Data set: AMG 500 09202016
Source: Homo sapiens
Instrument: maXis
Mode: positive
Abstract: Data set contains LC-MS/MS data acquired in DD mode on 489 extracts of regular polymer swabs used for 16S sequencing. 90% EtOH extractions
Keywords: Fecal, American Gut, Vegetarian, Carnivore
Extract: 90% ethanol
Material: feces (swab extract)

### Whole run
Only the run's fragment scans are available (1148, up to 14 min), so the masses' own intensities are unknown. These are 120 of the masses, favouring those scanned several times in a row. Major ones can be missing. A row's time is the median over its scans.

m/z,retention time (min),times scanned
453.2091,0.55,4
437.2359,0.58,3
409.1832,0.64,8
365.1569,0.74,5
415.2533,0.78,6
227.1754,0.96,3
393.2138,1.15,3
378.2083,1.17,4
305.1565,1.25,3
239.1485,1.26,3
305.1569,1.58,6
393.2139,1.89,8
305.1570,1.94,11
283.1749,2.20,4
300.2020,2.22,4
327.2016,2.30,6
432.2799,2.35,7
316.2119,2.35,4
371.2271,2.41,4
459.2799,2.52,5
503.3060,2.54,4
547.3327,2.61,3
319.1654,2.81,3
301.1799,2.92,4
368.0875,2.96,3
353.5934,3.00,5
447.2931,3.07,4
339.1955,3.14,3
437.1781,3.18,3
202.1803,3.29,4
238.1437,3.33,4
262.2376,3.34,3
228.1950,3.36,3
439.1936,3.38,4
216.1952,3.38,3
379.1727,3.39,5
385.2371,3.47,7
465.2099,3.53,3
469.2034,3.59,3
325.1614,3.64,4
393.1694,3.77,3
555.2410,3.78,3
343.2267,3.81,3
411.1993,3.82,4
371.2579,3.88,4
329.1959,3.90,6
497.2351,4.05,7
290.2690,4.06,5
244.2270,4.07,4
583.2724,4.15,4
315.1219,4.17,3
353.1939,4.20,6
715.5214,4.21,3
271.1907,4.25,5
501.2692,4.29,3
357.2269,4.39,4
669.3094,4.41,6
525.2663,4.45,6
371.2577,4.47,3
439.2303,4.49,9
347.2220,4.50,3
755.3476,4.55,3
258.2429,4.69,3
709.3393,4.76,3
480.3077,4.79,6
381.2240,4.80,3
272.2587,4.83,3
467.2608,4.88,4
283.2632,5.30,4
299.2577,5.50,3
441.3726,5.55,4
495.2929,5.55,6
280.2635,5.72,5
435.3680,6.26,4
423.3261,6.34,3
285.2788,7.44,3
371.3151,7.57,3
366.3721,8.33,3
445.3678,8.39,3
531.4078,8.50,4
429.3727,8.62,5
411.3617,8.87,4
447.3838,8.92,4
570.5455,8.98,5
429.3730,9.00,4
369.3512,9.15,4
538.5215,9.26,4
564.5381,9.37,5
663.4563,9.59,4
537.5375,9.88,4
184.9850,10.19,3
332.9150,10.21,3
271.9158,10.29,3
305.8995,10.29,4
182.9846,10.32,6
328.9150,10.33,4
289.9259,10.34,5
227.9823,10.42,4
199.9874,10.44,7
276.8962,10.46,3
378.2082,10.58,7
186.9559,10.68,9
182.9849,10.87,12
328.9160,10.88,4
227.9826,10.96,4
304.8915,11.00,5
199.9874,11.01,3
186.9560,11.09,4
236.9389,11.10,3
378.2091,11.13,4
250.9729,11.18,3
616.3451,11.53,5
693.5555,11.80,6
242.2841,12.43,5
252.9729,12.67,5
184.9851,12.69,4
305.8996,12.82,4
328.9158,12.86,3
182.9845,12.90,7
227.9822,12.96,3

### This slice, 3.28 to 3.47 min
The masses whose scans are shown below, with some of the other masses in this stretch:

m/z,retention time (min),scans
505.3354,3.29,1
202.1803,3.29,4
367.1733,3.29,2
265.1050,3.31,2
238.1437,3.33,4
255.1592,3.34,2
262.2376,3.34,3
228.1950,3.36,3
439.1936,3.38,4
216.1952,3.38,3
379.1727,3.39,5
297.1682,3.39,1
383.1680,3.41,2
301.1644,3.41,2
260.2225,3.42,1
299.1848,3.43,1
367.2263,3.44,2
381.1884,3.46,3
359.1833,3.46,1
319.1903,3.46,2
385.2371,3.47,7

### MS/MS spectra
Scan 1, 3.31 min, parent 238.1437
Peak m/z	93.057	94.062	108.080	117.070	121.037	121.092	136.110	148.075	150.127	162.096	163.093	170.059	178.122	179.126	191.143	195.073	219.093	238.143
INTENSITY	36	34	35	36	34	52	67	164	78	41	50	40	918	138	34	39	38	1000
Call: Tentative composition C13H20NO3+. (p = 0.57).
Assigned peaks: m/z 238.143 C13H20NO3+ (precursor); m/z 178.122 C11H16NO+ (loss of C2H4O2); m/z 150.127 C10H16N+ (loss of C3H4O3); m/z 148.075 C9H10NO+ (loss of C4H10O2)

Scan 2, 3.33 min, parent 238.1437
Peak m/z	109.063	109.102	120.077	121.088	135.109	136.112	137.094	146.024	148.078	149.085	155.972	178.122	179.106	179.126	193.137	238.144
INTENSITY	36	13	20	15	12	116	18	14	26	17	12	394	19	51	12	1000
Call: Ion C13H20NO3+, likely [M+H]+ of C13H19NO3; structure open. (p = 0.85).
Assigned peaks: m/z 238.144 C13H20NO3+ (precursor); m/z 179.106 C11H15O2+ (loss of C2H5NO); m/z 178.122 C11H16NO+ (loss of C2H4O2); m/z 136.112 C9H14N+ (loss of C4H6O3); m/z 109.063 C7H9O+ (loss of C6H11NO2)

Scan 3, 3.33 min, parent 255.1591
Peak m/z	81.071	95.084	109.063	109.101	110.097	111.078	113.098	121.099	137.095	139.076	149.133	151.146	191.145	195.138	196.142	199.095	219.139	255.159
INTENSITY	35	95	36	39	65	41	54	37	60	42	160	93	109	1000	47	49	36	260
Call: Tentative composition C14H23O4+. (p = 0.80).
Assigned peaks: m/z 255.159 C14H23O4+ (precursor); m/z 199.095 C10H15O4+ (loss of C4H8); m/z 195.138 C12H19O2+ (loss of C2H4O2); m/z 137.095 C9H13O+ (loss of C5H10O3)

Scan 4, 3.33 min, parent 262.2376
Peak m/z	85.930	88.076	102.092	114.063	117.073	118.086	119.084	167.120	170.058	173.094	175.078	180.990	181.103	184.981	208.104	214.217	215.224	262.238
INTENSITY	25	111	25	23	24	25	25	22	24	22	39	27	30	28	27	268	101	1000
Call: Tentative composition C14H32NO3+. A better scan would help confirm this.

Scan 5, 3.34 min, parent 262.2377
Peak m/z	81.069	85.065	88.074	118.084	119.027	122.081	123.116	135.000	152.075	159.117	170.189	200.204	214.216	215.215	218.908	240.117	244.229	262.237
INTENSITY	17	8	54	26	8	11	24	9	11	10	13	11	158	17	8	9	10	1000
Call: Tentative composition C14H32NO3+. (p = 0.67).
Assigned peaks: m/z 262.237 C14H32NO3+ (precursor); m/z 214.216 C13H28NO+ (loss of CH4O2); m/z 170.189 C11H24N+ (loss of C3H8O3); m/z 123.116 C9H15+; m/z 122.081 C4H12NO3+ (loss of C10H20); m/z 88.074 C4H10NO+ (loss of C10H22O2); m/z 85.065 C5H9O+; m/z 81.069 C6H9+

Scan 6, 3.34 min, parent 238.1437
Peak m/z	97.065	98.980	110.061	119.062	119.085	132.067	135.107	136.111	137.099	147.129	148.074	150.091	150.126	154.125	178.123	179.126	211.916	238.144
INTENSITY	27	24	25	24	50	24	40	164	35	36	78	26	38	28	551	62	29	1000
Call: Ion C13H20NO3+, likely [M+H]+ of C13H19NO3; structure open. (p = 0.85).
Assigned peaks: m/z 238.144 C13H20NO3+ (precursor); m/z 178.123 C11H16NO+ (loss of C2H4O2); m/z 150.126 C10H16N+ (loss of C3H4O3); m/z 150.091 C9H12NO+ (loss of C4H8O2); m/z 148.074 C9H10NO+ (loss of C4H10O2); m/z 136.111 C9H14N+ (loss of C4H6O3); m/z 119.085 C9H11+ (loss of C4H9NO3); m/z 97.065 C6H9O+ (loss of C7H11NO2)

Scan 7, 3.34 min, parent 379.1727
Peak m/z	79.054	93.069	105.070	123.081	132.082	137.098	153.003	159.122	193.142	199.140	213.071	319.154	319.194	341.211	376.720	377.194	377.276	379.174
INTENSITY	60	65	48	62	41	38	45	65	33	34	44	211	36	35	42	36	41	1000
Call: Fragments with one fitting formula: 105.070 C8H9+, 93.069 C7H9+, 79.054 C6H7+.

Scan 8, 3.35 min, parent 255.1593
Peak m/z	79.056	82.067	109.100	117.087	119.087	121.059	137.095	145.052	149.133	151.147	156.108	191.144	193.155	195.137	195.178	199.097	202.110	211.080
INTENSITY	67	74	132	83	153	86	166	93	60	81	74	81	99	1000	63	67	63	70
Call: Ion C14H23O4+, likely [M+H]+ of C14H22O4; structure open. (p = 0.76).
Assigned peaks: m/z 199.097 C10H15O4+ (loss of C4H8); m/z 195.137 C12H19O2+ (loss of C2H4O2); m/z 151.147 C11H19+ (loss of C3H4O4); m/z 137.095 C9H13O+ (loss of C5H10O3); m/z 109.100 C8H13+ (loss of C6H10O4)
Possible structures for C14H22O4 [M+H]+ (probability): (6-heptyl-5-oxo-2H-pyran-2-yl) acetate, CCCCCCCC1OC(OC(C)=O)C=CC1=O: 0.10; Pestalolide B, C=C1C(=O)OC(C(=O)OC)C1CCCCCCC: 0.04; methyl 4-(5-acetyloxy-1-bicyclo[3.2.0]heptanyl)butanoate, COC(=O)CCCC12CCCC1(OC(C)=O)CC2: 0.03; other: 0.83

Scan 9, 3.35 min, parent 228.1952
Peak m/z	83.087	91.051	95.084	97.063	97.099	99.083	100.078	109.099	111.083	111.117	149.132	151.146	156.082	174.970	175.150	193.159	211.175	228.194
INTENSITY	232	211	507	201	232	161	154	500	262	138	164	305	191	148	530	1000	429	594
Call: [M+H]+ of C13H25NO2; best candidate, uncertain: 1-(heptan-2-ylamino)cyclopentane-1-carboxylic acid, CCCCCC(C)NC1(C(=O)O)CCCC1.

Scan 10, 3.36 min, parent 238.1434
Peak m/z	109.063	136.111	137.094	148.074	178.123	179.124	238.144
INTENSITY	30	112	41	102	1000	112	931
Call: The ion is C13H20NO3+. A better scan would help confirm this.

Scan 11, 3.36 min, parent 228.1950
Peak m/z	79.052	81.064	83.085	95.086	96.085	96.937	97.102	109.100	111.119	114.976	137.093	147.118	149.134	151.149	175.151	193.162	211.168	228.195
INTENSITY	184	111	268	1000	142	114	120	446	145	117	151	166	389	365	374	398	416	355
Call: The ion is C13H26NO2+.

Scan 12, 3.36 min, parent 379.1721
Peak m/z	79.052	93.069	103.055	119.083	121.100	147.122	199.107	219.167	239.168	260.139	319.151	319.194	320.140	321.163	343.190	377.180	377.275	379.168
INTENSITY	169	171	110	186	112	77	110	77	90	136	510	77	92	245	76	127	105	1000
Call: Tentative composition C18H28NaO7+.

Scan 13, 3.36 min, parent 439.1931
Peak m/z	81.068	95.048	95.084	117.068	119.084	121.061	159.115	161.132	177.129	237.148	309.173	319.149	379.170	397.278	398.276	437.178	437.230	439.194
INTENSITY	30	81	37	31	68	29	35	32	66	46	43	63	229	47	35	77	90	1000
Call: Tentative composition C20H32NaO9+. (p = 0.80).
Assigned peaks: m/z 439.194 C20H32NaO9+ (precursor); m/z 379.170 C18H28NaO7+ (loss of C2H4O2); m/z 319.149 C16H24NaO5+ (loss of C4H8O4); m/z 237.148 C14H21O3+; m/z 161.132 C12H17+; m/z 159.115 C12H15+; m/z 121.061 C6H10NaO+; m/z 119.084 C9H11+; m/z 95.084 C7H11+; m/z 95.048 C6H7O+

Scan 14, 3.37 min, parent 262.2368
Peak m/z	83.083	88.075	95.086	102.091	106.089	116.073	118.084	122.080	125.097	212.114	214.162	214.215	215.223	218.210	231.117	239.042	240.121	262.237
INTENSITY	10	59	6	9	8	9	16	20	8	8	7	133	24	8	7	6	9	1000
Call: Ion C14H32NO3+, likely [M+H]+ of C14H31NO3; structure open. (p = 0.79).
Assigned peaks: m/z 262.237 C14H32NO3+ (precursor); m/z 218.210 C12H28NO2+ (loss of C2H4O); m/z 214.215 C13H28NO+ (loss of CH4O2); m/z 122.080 C4H12NO3+ (loss of C10H20); m/z 102.091 C5H12NO+ (loss of C9H20O2); m/z 95.086 C7H11+; m/z 88.075 C4H10NO+ (loss of C10H22O2)
Possible structures for C14H31NO3 [M+H]+ (probability): N,N-bis(2-hydroxyethyl)decan-1-amine oxide, CCCCCCCCCC[N+]([O-])(CCO)CCO: 0.35; other: 0.65

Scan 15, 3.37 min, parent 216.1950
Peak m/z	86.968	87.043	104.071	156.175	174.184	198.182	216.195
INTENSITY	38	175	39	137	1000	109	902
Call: Ion C12H26NO2+, likely [M+H]+ of C12H25NO2; structure open. A better scan would help confirm this. (p = 0.92).
Assigned peaks: m/z 216.195 C12H26NO2+ (precursor); m/z 174.184 C10H24NO+ (loss of C2H2O); m/z 87.043 C4H7O2+ (loss of C8H19N)
Possible structures for C12H25NO2 [M+H]+ (probability): CC(=O)NCCCCCCCCCCO (in silico): 0.13; CCCCCCCCN(CCO)C(C)=O (in silico): 0.04; other: 0.83

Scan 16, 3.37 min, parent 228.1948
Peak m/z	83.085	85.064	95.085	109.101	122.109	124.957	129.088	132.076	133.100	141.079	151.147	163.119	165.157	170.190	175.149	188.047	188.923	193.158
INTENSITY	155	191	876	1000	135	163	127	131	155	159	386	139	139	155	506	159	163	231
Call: Losses from the precursor: H2O + NH3 to 193.158. Fragments with one fitting formula: 170.190 C11H24N+, 151.147 C11H19+, 109.101 C8H13+, 95.085 C7H11+, 83.085 C6H11+.

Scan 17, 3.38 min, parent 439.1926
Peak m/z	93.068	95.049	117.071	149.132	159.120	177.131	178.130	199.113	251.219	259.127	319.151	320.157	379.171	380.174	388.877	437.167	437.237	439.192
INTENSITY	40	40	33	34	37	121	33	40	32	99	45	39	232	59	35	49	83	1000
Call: Tentative composition C23H29F2O6+.

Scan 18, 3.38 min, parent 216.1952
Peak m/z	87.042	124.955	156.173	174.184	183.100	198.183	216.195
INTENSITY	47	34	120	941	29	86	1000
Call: Ion C12H26NO2+, likely [M+H]+ of C12H25NO2; structure open. A better scan would help confirm this. (p = 0.92).
Assigned peaks: m/z 216.195 C12H26NO2+ (precursor); m/z 198.183 C12H24NO+ (loss of H2O); m/z 174.184 C10H24NO+ (loss of C2H2O); m/z 156.173 C10H22N+ (loss of C2H4O2)
Possible structures for C12H25NO2 [M+H]+ (probability): CC(=O)NCCCCCCCCCCO (in silico): 0.13; CCCCCCCCN(CCO)C(C)=O (in silico): 0.04; other: 0.83

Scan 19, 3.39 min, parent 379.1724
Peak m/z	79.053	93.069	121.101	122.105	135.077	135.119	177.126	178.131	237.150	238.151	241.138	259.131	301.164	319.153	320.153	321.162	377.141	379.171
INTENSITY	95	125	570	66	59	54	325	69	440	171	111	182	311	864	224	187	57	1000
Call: Ion C18H28NaO7+, likely [M+Na]+ of C18H28O7; structure open. (p = 0.96). Class: Carboxylic acids and derivatives.
Assigned peaks: m/z 379.171 C18H28NaO7+ (precursor); m/z 319.153 C18H23O5+; m/z 301.164 C15H25O6+ (loss of C3H3NaO); m/z 259.131 C16H19O3+; m/z 177.126 C12H17O+; m/z 135.077 C7H12NaO+; m/z 121.101 C9H13+; m/z 93.069 C7H9+; m/z 79.053 C6H7+

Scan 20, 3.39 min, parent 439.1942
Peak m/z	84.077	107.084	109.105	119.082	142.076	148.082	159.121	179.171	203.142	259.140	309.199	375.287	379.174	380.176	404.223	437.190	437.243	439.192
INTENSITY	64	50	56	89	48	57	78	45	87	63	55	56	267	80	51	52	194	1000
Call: The ion is C20H32NaO9+. A better scan would help confirm this.

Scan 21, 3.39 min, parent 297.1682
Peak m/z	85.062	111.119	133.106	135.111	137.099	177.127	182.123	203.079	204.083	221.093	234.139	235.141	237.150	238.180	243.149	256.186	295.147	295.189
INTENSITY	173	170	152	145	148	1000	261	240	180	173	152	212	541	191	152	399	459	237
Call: Tentative composition C16H25O5+. A better scan would help confirm this. Much of the strong signal is not assigned to this ion.

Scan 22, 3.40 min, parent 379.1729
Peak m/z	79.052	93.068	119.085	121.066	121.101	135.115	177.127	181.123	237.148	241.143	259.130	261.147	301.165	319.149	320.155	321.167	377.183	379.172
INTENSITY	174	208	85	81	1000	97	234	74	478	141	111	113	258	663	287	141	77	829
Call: Ion C18H28NaO7+, likely [M+Na]+ of C18H28O7; structure open. (p = 0.97). Class: Carboxylic acids and derivatives.
Assigned peaks: m/z 379.172 C18H28NaO7+ (precursor); m/z 319.149 C16H24NaO5+ (loss of C2H4O2); m/z 261.147 C16H21O3+; m/z 259.130 C14H20NaO3+ (loss of C4H8O4); m/z 241.143 C13H21O4+ (loss of C5H7NaO3); m/z 237.148 C14H21O3+ (loss of C4H7NaO4); m/z 177.127 C12H17O+; m/z 121.101 C9H13+; m/z 119.085 C9H11+; m/z 93.068 C7H9+

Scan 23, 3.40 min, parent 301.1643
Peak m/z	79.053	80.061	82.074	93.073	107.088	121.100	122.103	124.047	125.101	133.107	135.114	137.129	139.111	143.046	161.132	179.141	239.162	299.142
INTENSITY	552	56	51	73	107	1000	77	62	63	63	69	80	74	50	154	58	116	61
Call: Tentative composition C15H25O6+. (p = 0.59).
Assigned peaks: m/z 239.162 C14H23O3+ (loss of CH2O3); m/z 179.141 C12H19O+ (loss of C3H6O5); m/z 161.132 C12H17+ (loss of C3H8O6); m/z 139.111 C9H15O+ (loss of C6H10O5); m/z 121.100 C9H13+ (loss of C6H12O6)
Possible structures for C15H24O6 [M+H]+ (probability): methyl (E)-6,8-diacetyloxy-2-methylnon-2-enoate, COC(=O)C(C)=CCCC(CC(C)OC(C)=O)OC(C)=O: 0.12; [2,3-bis(acetyloxymethyl)cyclohexyl]methyl acetate, CC(=O)OCC1CCCC(COC(C)=O)C1COC(C)=O: 0.06; [3,5-bis(acetyloxymethyl)cyclohexyl]methyl acetate, CC(=O)OCC1CC(COC(C)=O)CC(COC(C)=O)C1: 0.03; other: 0.79

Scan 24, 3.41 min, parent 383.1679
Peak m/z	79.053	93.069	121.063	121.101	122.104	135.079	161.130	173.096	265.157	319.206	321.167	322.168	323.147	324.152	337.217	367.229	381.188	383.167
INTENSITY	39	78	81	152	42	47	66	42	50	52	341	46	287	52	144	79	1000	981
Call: Ion C17H28NaO8+, likely [M+Na]+ of C17H28O8; structure open.

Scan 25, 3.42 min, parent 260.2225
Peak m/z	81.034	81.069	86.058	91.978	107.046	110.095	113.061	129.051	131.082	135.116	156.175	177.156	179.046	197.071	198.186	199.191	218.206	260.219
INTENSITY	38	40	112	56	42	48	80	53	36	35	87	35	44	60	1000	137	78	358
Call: Tentative composition C14H30NO3+. A better scan would help confirm this.

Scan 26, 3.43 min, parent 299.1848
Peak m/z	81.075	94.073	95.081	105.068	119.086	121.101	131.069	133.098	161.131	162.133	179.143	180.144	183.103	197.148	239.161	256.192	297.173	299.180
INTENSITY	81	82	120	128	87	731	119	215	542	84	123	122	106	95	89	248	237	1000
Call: Fragments with one fitting formula: 121.101 C9H13+, 119.086 C9H11+, 105.068 C8H9+.

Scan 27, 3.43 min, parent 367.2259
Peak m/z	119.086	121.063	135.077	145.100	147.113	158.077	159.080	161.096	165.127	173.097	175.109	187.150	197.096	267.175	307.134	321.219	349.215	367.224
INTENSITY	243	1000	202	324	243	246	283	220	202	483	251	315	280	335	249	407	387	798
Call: The ion is C24H31O3+.

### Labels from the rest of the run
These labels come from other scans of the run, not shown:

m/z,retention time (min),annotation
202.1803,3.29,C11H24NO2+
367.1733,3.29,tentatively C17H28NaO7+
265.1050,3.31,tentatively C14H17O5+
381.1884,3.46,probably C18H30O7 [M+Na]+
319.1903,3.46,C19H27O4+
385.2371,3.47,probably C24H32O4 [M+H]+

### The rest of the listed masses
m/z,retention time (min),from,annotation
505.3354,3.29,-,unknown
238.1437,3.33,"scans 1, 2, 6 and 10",probably C13H19NO3 [M+H]+
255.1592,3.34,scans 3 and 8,probably C14H22O4 [M+H]+
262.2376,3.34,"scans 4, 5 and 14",probably C14H31NO3 [M+H]+
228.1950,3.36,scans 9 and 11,"tentatively 1-(heptan-2-ylamino)cyclopentane-1-carboxylic acid, C13H25NO2 [M+H]+"
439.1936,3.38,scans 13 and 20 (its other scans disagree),tentatively C20H32NaO9+
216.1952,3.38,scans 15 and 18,probably C12H25NO2 [M+H]+
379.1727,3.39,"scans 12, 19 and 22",probably C18H28O7 [M+Na]+
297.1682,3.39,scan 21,tentatively C16H25O5+ (the spectrum may be mixed)
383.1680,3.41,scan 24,probably C17H28O8 [M+Na]+
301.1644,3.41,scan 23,tentatively C15H25O6+
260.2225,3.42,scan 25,tentatively C14H30NO3+
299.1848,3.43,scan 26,unknown
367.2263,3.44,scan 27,probably C24H31O3+
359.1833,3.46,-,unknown